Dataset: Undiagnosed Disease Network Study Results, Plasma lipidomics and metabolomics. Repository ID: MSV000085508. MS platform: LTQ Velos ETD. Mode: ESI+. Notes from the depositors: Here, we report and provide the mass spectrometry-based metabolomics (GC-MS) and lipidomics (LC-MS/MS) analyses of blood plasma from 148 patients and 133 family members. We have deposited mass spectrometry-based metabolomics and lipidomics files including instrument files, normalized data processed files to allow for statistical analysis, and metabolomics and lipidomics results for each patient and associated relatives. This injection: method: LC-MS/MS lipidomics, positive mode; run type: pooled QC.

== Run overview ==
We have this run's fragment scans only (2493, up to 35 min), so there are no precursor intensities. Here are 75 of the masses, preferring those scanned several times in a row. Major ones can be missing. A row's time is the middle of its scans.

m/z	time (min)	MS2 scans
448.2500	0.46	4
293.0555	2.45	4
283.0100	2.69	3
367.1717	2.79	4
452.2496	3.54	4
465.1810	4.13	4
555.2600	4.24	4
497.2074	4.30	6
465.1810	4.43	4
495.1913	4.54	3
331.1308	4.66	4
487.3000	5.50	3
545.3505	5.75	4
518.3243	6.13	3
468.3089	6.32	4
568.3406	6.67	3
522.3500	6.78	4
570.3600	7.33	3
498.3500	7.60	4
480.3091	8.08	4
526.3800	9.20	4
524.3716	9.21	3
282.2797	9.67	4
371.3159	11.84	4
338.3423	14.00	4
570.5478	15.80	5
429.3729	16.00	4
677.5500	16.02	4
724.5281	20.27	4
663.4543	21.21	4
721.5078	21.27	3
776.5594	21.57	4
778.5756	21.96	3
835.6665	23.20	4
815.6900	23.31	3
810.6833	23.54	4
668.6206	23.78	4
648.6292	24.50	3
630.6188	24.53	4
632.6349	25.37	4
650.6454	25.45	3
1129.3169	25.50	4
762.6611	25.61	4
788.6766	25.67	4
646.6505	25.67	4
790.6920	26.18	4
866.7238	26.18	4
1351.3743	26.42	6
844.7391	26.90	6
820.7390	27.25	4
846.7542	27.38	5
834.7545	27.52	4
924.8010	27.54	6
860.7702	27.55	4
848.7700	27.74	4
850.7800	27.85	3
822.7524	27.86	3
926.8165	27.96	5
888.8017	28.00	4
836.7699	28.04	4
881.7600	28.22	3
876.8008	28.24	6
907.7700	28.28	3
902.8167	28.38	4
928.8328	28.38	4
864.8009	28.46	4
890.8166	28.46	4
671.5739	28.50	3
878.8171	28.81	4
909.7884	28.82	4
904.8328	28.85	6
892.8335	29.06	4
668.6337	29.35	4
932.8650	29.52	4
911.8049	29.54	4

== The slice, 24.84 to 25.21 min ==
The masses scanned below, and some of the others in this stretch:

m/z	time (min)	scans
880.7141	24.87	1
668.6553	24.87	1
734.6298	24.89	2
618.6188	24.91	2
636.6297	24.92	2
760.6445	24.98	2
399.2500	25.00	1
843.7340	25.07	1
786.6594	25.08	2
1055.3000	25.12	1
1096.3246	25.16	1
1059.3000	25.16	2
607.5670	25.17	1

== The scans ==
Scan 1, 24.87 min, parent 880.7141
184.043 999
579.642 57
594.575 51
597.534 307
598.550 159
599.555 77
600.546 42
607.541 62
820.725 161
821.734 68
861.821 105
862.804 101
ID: Tentatively the lipid PC O-44:4 (C52H98NO7P, [M+H]+). A better scan would help confirm this.

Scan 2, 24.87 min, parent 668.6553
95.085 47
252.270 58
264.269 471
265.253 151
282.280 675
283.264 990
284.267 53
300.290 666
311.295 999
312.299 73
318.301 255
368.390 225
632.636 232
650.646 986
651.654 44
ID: Neutral losses: H2O to 650.646, 2 H2O to 632.636. Likely the lipid Cer 42:0;O3 (C42H85NO4, [M+H]+).

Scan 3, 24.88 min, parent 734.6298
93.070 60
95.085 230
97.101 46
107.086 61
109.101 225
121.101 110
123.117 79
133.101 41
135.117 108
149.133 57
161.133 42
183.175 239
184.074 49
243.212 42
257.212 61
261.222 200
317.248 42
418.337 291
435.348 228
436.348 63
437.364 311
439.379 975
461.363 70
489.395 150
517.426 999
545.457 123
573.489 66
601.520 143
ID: Level 3: TG 42:3 | C45H80O6 | [M+NH4]+.

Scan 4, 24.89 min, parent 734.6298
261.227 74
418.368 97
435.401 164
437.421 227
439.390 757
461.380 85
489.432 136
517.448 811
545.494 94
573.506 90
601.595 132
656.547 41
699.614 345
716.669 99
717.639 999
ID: Tentative composition C45H84NO6+. A better scan would help confirm this.

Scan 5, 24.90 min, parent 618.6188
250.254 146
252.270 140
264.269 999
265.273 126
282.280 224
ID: Composition C41H80NO2+; not identified further. Class: Sphingolipids.

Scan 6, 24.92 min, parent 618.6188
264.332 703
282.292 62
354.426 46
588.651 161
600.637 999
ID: Tentative composition C41H80NO2+. A better scan would help confirm this. Much of the strong signal is not assigned to this ion.

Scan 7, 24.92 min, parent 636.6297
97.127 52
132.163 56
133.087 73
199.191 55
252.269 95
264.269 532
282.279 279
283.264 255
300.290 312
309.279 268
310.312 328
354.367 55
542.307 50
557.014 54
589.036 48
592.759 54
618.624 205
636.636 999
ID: The fragments point to ceramide: Cer 18:1;O2/23:0, C41H81NO3, [M+H]+.

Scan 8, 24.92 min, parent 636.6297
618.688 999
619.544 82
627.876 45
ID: Composition C41H82NO3+; not identified further. A better scan would help confirm this. Much of the strong signal is not assigned to this ion.

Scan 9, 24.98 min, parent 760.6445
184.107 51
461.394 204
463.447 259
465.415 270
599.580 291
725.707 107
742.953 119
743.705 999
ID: Composition C47H86NO6+; not identified further. A better scan would help confirm this. Much of the strong signal is not assigned to this ion.

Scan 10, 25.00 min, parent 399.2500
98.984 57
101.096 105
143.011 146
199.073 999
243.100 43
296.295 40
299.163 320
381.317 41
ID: [M+H]+, C18H39O7P, C(C)CCOCCOP(=O)(OCCOCCCC)OCCOCCCC, Tri(butoxyethyl)phosphate [level 2]

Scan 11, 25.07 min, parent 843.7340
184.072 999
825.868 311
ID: Tentative composition C49H100N2O6P+.

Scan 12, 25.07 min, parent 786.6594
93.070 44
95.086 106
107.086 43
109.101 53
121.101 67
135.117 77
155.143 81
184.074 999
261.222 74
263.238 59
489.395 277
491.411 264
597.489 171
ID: [M+NH4]+ of TG 46:5, C49H84O6 (rule-based lipid annotation). Sum composition; the individual chains are not resolved.

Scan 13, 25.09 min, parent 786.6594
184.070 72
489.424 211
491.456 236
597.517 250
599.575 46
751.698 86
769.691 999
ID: Composition C49H88NO6+; not identified further. A better scan would help confirm this. Much of the strong signal is not assigned to this ion.

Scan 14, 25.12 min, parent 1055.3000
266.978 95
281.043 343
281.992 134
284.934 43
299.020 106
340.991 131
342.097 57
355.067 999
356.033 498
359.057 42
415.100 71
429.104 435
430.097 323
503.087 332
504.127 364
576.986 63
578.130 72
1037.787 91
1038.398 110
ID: Likely siloxane background ion. A better scan would help confirm this.

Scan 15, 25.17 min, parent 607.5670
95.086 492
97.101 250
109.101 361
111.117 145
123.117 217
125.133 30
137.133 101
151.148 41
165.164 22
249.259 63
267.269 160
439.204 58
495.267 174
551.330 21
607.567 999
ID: Composition C39H75O4+; not identified further. Class: Glycerolipids.

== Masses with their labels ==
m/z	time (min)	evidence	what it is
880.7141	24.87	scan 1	tentatively PC O-44:4, C52H98NO7P [M+H]+
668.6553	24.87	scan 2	likely Cer 42:0;O3, C42H85NO4 [M+H]+
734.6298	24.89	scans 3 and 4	TG 42:3, C45H80O6 [M+NH4]+
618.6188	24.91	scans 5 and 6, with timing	probably [M+H-H2O]+ of the molecule that gives 636.6297 (Cer 18:1;O2/23:0)
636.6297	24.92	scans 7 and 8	Cer 18:1;O2/23:0, C41H81NO3 [M+H]+
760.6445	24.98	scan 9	probably C47H86NO6+ (the spectrum may be mixed)
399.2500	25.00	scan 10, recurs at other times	putatively Tri(butoxyethyl)phosphate, C18H39O7P [M+H]+, usually a lab contaminant (perhaps background, or a peak's tail)
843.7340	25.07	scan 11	tentatively C49H100N2O6P+
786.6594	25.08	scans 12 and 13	TG 46:5, C49H84O6 [M+NH4]+
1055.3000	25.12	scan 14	probably a siloxane background ion
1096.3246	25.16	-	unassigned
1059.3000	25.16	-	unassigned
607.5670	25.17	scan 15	C39H75O4+

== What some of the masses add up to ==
- At 24.92 min, 2 masses probably come from one molecule, Cer 18:1;O2/23:0 (C41H81NO3): 636.6297 [M+H]+ and 618.6188 [M+H-H2O]+.